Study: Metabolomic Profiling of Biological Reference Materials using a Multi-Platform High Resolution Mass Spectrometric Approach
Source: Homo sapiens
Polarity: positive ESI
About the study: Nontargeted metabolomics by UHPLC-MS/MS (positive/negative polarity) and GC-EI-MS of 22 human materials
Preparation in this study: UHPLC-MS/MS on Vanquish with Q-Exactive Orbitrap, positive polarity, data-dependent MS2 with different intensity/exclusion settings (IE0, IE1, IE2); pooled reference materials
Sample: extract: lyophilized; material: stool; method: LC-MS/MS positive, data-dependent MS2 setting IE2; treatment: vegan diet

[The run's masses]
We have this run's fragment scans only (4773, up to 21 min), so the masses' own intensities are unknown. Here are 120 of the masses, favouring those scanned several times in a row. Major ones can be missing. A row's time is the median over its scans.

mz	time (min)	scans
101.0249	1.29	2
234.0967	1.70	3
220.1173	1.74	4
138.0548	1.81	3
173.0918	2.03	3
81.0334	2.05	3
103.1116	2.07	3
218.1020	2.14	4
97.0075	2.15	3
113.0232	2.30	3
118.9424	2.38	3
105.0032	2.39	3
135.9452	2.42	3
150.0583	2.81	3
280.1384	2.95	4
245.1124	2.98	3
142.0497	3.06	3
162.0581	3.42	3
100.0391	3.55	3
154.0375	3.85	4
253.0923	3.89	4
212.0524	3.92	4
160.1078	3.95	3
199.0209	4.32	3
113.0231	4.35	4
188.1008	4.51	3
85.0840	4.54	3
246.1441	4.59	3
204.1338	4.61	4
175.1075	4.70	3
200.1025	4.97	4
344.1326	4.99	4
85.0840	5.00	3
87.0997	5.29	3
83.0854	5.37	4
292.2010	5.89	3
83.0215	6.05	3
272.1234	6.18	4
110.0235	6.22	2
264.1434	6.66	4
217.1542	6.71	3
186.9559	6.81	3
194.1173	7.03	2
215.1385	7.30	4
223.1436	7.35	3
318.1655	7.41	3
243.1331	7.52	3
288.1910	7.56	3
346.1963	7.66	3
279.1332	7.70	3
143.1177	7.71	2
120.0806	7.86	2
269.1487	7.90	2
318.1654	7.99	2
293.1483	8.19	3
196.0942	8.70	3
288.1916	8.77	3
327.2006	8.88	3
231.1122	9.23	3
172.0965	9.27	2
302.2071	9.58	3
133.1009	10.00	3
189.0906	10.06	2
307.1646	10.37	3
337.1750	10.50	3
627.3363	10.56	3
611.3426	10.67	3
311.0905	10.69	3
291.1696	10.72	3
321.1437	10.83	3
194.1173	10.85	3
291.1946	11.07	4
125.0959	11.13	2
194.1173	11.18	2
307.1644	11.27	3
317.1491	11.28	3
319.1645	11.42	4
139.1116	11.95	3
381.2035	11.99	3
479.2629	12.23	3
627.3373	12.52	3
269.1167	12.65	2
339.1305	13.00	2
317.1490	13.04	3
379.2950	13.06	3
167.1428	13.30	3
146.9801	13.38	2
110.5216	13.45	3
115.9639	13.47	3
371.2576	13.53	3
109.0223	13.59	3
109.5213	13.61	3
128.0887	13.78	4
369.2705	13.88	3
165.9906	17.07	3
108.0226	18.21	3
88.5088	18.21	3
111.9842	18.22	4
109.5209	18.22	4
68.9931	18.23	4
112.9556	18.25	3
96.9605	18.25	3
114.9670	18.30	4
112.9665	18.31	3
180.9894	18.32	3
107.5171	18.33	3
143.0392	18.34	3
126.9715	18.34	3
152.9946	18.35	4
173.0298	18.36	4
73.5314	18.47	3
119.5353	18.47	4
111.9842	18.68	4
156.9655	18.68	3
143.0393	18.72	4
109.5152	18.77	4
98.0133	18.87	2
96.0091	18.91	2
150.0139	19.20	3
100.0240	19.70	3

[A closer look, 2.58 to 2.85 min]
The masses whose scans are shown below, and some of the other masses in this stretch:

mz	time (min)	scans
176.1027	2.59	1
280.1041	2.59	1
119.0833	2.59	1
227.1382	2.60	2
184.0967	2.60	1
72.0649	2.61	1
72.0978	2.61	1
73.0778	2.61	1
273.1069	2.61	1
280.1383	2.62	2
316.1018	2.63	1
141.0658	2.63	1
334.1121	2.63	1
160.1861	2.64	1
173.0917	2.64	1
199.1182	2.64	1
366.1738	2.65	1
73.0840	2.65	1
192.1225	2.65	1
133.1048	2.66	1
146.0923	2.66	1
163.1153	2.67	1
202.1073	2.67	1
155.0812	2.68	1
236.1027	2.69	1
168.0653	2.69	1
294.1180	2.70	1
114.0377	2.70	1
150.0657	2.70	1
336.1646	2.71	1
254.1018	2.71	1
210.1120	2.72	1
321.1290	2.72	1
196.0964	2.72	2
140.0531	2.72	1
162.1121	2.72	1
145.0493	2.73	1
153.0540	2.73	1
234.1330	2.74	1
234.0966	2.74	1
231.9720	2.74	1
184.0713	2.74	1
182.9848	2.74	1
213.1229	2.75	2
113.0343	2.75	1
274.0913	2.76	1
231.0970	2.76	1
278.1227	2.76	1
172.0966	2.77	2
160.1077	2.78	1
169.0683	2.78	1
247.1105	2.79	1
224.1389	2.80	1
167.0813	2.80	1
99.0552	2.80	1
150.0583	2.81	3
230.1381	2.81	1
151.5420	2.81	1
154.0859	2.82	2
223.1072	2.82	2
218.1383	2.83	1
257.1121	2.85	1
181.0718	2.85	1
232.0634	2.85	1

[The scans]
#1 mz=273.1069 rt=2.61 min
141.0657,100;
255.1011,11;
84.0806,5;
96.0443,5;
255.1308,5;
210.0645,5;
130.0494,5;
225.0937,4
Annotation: Neutral losses: C5H8O4 to 141.0657. Fragments with one fitting formula: 141.0657 C6H9N2O2+, 96.0443 C5H6NO+, 84.0806 C5H10N+. Ranked ion formulas (unconfirmed): C11H17N2O6+ 0.14. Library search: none.

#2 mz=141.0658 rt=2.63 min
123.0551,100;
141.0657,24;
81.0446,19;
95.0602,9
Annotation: Tentatively imidazole propionate, O=C(O)CCc1c[nH]cn1 (C6H8N2O2, [M+H]+).
Ranked candidates for C6H8N2O2 [M+H]+:
imidazole propionate, O=C(O)CCc1c[nH]cn1 53%
2-(1,2-dihydropyrazin-2-yl)acetic acid, O=C(O)CC1C=NC=CN1 5%
not listed 42%
Peaks:
141.0657 C6H9N2O2+ precursor
123.0551 C6H7N2O+ loss of H2O
95.0602 C5H7N2+ loss of CH2O2
81.0446 C4H5N2+ loss of C2H4O2

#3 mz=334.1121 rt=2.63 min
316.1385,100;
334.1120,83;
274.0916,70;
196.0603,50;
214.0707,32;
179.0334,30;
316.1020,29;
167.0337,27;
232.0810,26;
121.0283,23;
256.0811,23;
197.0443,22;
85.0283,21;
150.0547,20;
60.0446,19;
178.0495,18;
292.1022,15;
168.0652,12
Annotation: The ion is C13H20NO9+.
Peaks:
334.1120 C13H20NO9+ precursor
316.1020 C13H18NO8+ loss of H2O
292.1022 C11H18NO8+ loss of C2H2O
274.0916 C11H16NO7+ loss of C2H4O2
256.0811 C11H14NO6+ loss of C2H6O3
232.0810 C9H14NO6+ loss of C4H6O3
214.0707 C9H12NO5+ loss of C4H8O4
197.0443 C9H9O5+ loss of C4H11NO4
196.0603 C9H10NO4+ loss of C4H10O5
179.0334 C9H7O4+
178.0495 C9H8NO3+
168.0652 C8H10NO3+ loss of C5H10O6
167.0337 C8H7O4+ loss of C5H13NO5
150.0547 C8H8NO2+ loss of C5H12O7
121.0283 C7H5O2+
85.0283 C4H5O2+
60.0446 C2H6NO+

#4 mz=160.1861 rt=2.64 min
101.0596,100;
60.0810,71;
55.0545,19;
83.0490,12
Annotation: No confident formula. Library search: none.

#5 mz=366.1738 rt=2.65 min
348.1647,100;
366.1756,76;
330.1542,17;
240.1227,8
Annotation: Neutral losses: H2O to 348.1647, 2 H2O to 330.1542. Ranked ion formulas (unconfirmed): C15H28NO9+ 0.89. Top candidate: [M+H]+ of C15H27NO9. Assuming C15H28NO9+: assigned ions: 348.1647 C15H26NO8+, 330.1542 C15H24NO7+, 240.1227 C12H18NO4+. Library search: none.

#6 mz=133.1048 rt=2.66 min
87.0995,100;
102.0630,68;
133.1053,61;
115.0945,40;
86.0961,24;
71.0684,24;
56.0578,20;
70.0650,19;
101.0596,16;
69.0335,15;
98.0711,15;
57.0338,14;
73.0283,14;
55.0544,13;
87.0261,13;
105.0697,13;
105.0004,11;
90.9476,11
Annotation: Neutral losses: H2O to 115.0945, CH5N to 102.0630, CH2O2 to 87.0995. No confident formula. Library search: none.

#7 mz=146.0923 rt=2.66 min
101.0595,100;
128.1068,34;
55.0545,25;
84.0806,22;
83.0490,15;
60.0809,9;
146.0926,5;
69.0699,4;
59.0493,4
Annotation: Ion C5H12N3O2+, likely [M+H]+ of C5H11N3O2; structure open.

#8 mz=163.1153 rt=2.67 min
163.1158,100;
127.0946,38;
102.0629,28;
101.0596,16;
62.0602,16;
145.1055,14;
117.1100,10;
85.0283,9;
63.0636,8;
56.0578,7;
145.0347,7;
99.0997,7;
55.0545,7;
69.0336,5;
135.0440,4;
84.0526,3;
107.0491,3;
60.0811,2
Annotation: Ion formula probably C7H16NO3+. What was isolated is the M+1 isotope of that ion.

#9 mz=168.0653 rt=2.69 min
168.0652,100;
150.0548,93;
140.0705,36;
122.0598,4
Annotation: The ion is C8H10NO3+.
Peaks:
168.0652 C8H10NO3+ precursor
150.0548 C8H8NO2+ loss of H2O
140.0705 C7H10NO2+ loss of CO
122.0598 C7H8NO+ loss of CH2O2

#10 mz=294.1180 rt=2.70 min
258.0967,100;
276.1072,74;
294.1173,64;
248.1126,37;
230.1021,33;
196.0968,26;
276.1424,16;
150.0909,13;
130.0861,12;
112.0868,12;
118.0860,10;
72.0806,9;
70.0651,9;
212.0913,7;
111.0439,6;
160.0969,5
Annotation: Ion C11H20NO8+, likely [M+H]+ of C11H19NO8; structure open.
Ranked candidates for C11H19NO8 [M+H]+:
CC(C)C(NC(=O)C1OC(O)C(O)C(O)C1O)C(=O)O (in silico) 13%
not listed 87%
Peaks:
294.1173 C11H20NO8+ precursor
276.1072 C11H18NO7+ loss of H2O
258.0967 C11H16NO6+ loss of 2 H2O
248.1126 C10H18NO6+ loss of CH2O2
230.1021 C10H16NO5+ loss of CH2O2 + H2O
212.0913 C10H14NO4+
196.0968 C10H14NO3+
160.0969 C7H14NO3+ loss of C4H6O5
150.0909 C9H12NO+
130.0861 C6H12NO2+ loss of C5H8O6
118.0860 C5H12NO2+ loss of C6H8O6
111.0439 C6H7O2+ loss of C5H13NO6
72.0806 C4H10N+
70.0651 C4H8N+

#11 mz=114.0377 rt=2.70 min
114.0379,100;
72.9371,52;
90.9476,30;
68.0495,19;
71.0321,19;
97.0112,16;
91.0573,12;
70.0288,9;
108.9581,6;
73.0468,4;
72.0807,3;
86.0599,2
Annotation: Ion formula probably C4H5N2O2+. What was isolated is the M+1 isotope of that ion.

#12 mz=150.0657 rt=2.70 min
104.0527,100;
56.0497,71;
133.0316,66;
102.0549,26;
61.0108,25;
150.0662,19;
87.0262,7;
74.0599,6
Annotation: The ion is C7H8N3O+. This scan alone may not settle the call. Much of the strong signal is not assigned to this ion.

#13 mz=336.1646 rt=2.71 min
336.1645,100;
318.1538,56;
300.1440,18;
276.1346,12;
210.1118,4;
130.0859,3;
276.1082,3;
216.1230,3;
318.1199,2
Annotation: Ion C14H26NO8+, likely [M+H]+ of C14H25NO8; structure open.
Peaks:
336.1645 C14H26NO8+ precursor
318.1538 C14H24NO7+ loss of H2O
300.1440 C14H22NO6+ loss of 2 H2O
276.1082 C11H18NO7+ loss of C3H8O
216.1230 C10H18NO4+ loss of C4H8O4
210.1118 C11H16NO3+
130.0859 C6H12NO2+

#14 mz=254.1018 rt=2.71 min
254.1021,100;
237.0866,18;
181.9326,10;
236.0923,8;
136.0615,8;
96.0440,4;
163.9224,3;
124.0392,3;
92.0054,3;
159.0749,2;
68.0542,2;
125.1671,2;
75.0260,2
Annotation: Ion formula probably C12H16NO5+. This scan alone may not settle the call.

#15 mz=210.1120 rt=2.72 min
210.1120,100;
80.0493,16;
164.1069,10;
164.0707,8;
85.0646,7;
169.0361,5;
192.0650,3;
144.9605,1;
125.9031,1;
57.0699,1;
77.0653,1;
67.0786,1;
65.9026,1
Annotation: Ion C11H16NO3+, likely [M]+ of C11H16NO3; structure open.
Ranked candidates for C11H16NO3 [M]+:
O=C(O)C(O)CCCC[n+]1ccccc1 (in silico) 15%
not listed 85%
Peaks:
210.1120 C11H16NO3+ precursor
164.1069 C10H14NO+ loss of CH2O2
164.0707 C9H10NO2+ loss of C2H6O
85.0646 C5H9O+ loss of C6H7NO2
80.0493 C5H6N+ loss of C6H10O3
57.0699 C4H9+ loss of C7H7NO3

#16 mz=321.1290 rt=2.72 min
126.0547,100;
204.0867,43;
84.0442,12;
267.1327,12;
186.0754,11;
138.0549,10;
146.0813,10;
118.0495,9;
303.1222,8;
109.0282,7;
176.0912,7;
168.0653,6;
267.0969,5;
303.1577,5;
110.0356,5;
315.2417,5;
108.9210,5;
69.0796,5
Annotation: Ion formula probably C12H21N2O8+.
Peaks:
267.0969 C12H15N2O5+ loss of 3 H2O
204.0867 C8H14NO5+ loss of C4H7NO3
186.0754 C8H12NO4+ loss of C4H9NO4
176.0912 C7H14NO4+ loss of C5H7NO4
168.0653 C8H10NO3+ loss of C4H11NO5
146.0813 C6H12NO3+ loss of C6H9NO5
138.0549 C7H8NO2+ loss of C5H13NO6
126.0547 C6H8NO2+ loss of C6H13NO6
118.0495 C4H8NO3+
109.0282 C6H5O2+
84.0442 C4H6NO+

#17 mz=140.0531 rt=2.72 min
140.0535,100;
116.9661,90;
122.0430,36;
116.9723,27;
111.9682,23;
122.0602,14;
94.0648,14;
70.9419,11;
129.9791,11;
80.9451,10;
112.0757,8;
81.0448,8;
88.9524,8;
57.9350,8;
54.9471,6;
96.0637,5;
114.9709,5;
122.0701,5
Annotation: Neutral losses: H2O to 122.0430. Fragments with one fitting formula: 94.0648 C6H8N+. No confident formula. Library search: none.

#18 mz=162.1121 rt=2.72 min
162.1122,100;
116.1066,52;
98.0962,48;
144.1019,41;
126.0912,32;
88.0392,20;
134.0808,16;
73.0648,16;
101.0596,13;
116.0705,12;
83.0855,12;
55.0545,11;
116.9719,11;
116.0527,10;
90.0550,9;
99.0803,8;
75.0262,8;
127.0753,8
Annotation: The ion is C7H16NO3+.
Peaks:
162.1122 C7H16NO3+ precursor
144.1019 C7H14NO2+ loss of H2O
134.0808 C5H12NO3+ loss of C2H4
127.0753 C7H11O2+ loss of H2O + NH3
126.0912 C7H12NO+ loss of 2 H2O
116.1066 C6H14NO+ loss of CH2O2
116.0705 C5H10NO2+ loss of C2H6O
101.0596 C5H9O2+ loss of C2H7NO
99.0803 C6H11O+ loss of CH5NO2
98.0962 C6H12N+ loss of CH2O2 + H2O
90.0550 C3H8NO2+ loss of C4H8O
88.0392 C3H6NO2+ loss of C4H10O
83.0855 C6H11+ loss of CH5NO3
73.0648 C4H9O+ loss of C3H7NO2
55.0545 C4H7+ loss of C3H9NO3

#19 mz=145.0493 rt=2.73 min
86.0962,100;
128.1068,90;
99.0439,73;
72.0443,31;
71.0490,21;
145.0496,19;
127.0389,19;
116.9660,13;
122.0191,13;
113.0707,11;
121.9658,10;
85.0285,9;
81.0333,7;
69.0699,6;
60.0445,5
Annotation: Neutral losses: H2O to 127.0389, CH2O2 to 99.0439, C2H2O3 to 71.0490. Fragments with one fitting formula: 127.0389 C6H7O3+, 99.0439 C5H7O2+, 85.0285 C4H5O2+, 81.0333 C5H5O+, 72.0443 C3H6NO+, 71.0490 C4H7O+, 69.0699 C5H9+. No confident formula. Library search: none.

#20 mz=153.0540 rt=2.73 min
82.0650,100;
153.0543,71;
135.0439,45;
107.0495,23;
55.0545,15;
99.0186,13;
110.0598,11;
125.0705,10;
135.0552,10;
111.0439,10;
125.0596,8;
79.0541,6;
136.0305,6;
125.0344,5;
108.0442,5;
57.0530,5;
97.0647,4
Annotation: Ion C8H9O3+, likely [M+H]+ of C8H8O3; structure open.

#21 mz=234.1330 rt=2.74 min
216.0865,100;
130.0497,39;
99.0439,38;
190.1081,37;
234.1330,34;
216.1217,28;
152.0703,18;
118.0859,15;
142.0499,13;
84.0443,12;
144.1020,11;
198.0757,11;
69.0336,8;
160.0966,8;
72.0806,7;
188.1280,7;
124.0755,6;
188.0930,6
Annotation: Ion C10H20NO5+, likely [M+H]+ of C10H19NO5; structure open. Likely class: Carboxylic acids and derivatives.
Peaks:
234.1330 C10H20NO5+ precursor
216.1217 C10H18NO4+ loss of H2O
190.1081 C8H16NO4+ loss of C2H4O
188.1280 C9H18NO3+ loss of CH2O2
160.0966 C7H14NO3+ loss of C3H6O2
152.0703 C8H10NO2+
144.1020 C7H14NO2+ loss of C3H6O3
130.0497 C5H8NO3+ loss of C5H12O2
124.0755 C7H10NO+
118.0859 C5H12NO2+ loss of C5H8O3
99.0439 C5H7O2+ loss of C5H13NO3
84.0443 C4H6NO+ loss of C6H14O4
72.0806 C4H10N+ loss of C6H10O5
69.0336 C4H5O+ loss of C6H15NO4

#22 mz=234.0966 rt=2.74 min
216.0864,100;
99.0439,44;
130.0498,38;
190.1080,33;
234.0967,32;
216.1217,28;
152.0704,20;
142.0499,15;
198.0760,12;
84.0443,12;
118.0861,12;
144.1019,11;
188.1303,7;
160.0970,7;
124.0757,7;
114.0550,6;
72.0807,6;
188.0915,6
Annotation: Ion C9H16NO6+, likely [M+H]+ of C9H15NO6; structure open.
Peaks:
234.0967 C9H16NO6+ precursor
216.0864 C9H14NO5+ loss of H2O
198.0760 C9H12NO4+ loss of 2 H2O
190.1080 C8H16NO4+ loss of CO2
188.0915 C8H14NO4+ loss of CH2O2
160.0970 C7H14NO3+ loss of C2H2O3
152.0704 C8H10NO2+
144.1019 C7H14NO2+ loss of C2H2O4
142.0499 C6H8NO3+ loss of C3H8O3
130.0498 C5H8NO3+ loss of C4H8O3
124.0757 C7H10NO+ loss of C2H6O5
118.0861 C5H12NO2+ loss of C4H4O4
114.0550 C5H8NO2+ loss of C4H8O4
99.0439 C5H7O2+ loss of C4H9NO4
84.0443 C4H6NO+ loss of C5H10O5
72.0807 C4H10N+ loss of C5H6O6

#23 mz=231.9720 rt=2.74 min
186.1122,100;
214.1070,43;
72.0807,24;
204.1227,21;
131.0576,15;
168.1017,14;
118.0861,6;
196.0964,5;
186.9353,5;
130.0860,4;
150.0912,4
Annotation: No confident formula. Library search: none.

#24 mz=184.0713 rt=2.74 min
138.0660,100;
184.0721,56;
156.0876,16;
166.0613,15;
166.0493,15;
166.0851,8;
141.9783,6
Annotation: Ion C7H10N3O3+, likely [M+H]+ of C7H9N3O3; structure open. This scan alone may not settle the call.
Ranked candidates for C7H9N3O3 [M+H]+:
3-[(2-oxo-1H-pyrimidin-6-yl)amino]propanoic acid, O=C(O)CCNc1ccnc(=O)[nH]1 22%
3-[(6-oxo-1H-pyrimidin-2-yl)amino]propanoic acid, O=C(O)CCNc1nccc(=O)[nH]1 6%
not listed 72%
Peaks:
184.0721 C7H10N3O3+ precursor
166.0613 C7H8N3O2+ loss of H2O
138.0660 C6H8N3O+ loss of CH2O2

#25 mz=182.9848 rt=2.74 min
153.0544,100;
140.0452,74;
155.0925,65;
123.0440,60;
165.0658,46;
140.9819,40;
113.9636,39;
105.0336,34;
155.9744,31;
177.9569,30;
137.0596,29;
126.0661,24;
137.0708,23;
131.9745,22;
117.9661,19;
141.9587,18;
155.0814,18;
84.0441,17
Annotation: Neutral losses: HCN to 155.9744. No confident formula. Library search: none.

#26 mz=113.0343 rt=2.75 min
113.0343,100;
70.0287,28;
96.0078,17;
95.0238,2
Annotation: Likely Uracil, O=c1cc[nH]c(=O)[nH]1 (C4H4N2O2, [M+H]+).
Ranked candidates for C4H4N2O2 [M+H]+:
Uracil, O=c1cc[nH]c(=O)[nH]1 80%
not listed 20%
Peaks:
113.0343 C4H5N2O2+ precursor
96.0078 C4H2NO2+ loss of NH3
95.0238 C4H3N2O+ loss of H2O
70.0287 C3H4NO+ loss of HNCO

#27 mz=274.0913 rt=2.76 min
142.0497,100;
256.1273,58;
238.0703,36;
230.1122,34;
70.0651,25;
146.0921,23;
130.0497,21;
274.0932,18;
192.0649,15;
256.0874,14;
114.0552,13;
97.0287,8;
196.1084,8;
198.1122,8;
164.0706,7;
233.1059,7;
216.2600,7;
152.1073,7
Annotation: Ion formula probably C11H16NO7+.
Peaks:
274.0932 C11H16NO7+ precursor
238.0703 C11H12NO5+ loss of 2 H2O
192.0649 C10H10NO3+
164.0706 C9H10NO2+ loss of C2H6O5
152.1073 C9H14NO+ loss of C2H2O6
142.0497 C6H8NO3+ loss of C5H8O4
130.0497 C5H8NO3+ loss of C6H8O4
114.0552 C5H8NO2+ loss of C6H8O5
97.0287 C5H5O2+ loss of C6H11NO5
70.0651 C4H8N+

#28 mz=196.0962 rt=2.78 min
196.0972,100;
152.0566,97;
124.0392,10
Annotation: The ion is C10H14NO3+. This scan alone may not settle the call.

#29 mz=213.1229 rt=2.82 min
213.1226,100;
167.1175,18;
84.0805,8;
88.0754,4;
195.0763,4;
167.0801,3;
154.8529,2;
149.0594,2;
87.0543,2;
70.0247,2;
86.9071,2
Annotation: Ion C10H17N2O3+, likely [M+H]+ of C10H16N2O3; structure open.
Peaks:
213.1226 C10H17N2O3+ precursor
167.1175 C9H15N2O+ loss of CH2O2
149.0594 C9H9O2+
88.0754 C4H10NO+ loss of C6H7NO2
87.0543 C3H7N2O+ loss of C7H10O2
84.0805 C5H10N+ loss of C5H7NO3

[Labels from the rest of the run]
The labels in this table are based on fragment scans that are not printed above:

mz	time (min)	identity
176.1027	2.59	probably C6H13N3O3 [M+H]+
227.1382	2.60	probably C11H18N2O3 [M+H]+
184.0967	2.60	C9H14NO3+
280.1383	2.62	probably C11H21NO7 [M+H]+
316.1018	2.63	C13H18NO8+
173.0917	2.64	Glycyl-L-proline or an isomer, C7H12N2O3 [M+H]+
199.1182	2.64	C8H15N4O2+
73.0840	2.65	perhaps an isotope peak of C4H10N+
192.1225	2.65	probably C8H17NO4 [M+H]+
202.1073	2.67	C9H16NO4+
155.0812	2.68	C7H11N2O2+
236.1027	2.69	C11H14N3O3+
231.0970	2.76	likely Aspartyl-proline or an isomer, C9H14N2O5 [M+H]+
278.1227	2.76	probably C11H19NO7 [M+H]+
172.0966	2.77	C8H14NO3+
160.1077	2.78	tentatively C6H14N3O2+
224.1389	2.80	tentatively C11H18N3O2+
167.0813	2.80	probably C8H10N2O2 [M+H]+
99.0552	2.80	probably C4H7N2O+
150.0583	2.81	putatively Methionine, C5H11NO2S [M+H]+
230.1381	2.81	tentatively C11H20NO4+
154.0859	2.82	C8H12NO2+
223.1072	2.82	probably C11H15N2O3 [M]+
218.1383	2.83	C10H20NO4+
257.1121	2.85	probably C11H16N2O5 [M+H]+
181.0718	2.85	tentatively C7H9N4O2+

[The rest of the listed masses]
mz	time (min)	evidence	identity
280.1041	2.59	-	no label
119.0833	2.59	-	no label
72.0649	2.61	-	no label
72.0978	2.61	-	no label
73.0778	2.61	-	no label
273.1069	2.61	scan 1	no label
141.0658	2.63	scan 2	tentatively imidazole propionate, C6H8N2O2 [M+H]+
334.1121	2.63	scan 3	C13H20NO9+
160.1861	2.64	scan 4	no label
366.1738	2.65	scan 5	no label
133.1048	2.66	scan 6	no label
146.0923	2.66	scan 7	probably C5H11N3O2 [M+H]+
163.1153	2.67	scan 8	perhaps an isotope peak of C7H16NO3+
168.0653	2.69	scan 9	C8H10NO3+
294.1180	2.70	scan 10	probably C11H19NO8 [M+H]+
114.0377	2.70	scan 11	perhaps an isotope peak of C4H5N2O2+
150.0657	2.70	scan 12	probably C7H8N3O+ (the spectrum may be mixed)
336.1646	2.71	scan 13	probably C14H25NO8 [M+H]+
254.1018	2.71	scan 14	tentatively C12H16NO5+
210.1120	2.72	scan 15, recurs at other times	probably C11H16NO3 [M]+ (perhaps background, or a peak's tail)
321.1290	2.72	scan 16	tentatively C12H21N2O8+
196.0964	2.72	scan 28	probably C10H14NO3+
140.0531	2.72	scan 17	no label
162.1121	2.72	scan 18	C7H16NO3+
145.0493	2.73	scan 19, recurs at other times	no label (perhaps background, or a peak's tail)
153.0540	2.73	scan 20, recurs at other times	probably C8H8O3 [M+H]+ (perhaps background, or a peak's tail)
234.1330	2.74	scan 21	probably C10H19NO5 [M+H]+
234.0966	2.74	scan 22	probably C9H15NO6 [M+H]+
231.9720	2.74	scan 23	no label
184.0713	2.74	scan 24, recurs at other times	probably C7H9N3O3 [M+H]+ (perhaps background, or a peak's tail)
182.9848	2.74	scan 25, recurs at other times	no label (perhaps background, or a peak's tail)
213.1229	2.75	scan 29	probably C10H16N2O3 [M+H]+
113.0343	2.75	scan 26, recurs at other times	likely Uracil, C4H4N2O2 [M+H]+ (perhaps background, or a peak's tail)
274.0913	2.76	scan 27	tentatively C11H16NO7+
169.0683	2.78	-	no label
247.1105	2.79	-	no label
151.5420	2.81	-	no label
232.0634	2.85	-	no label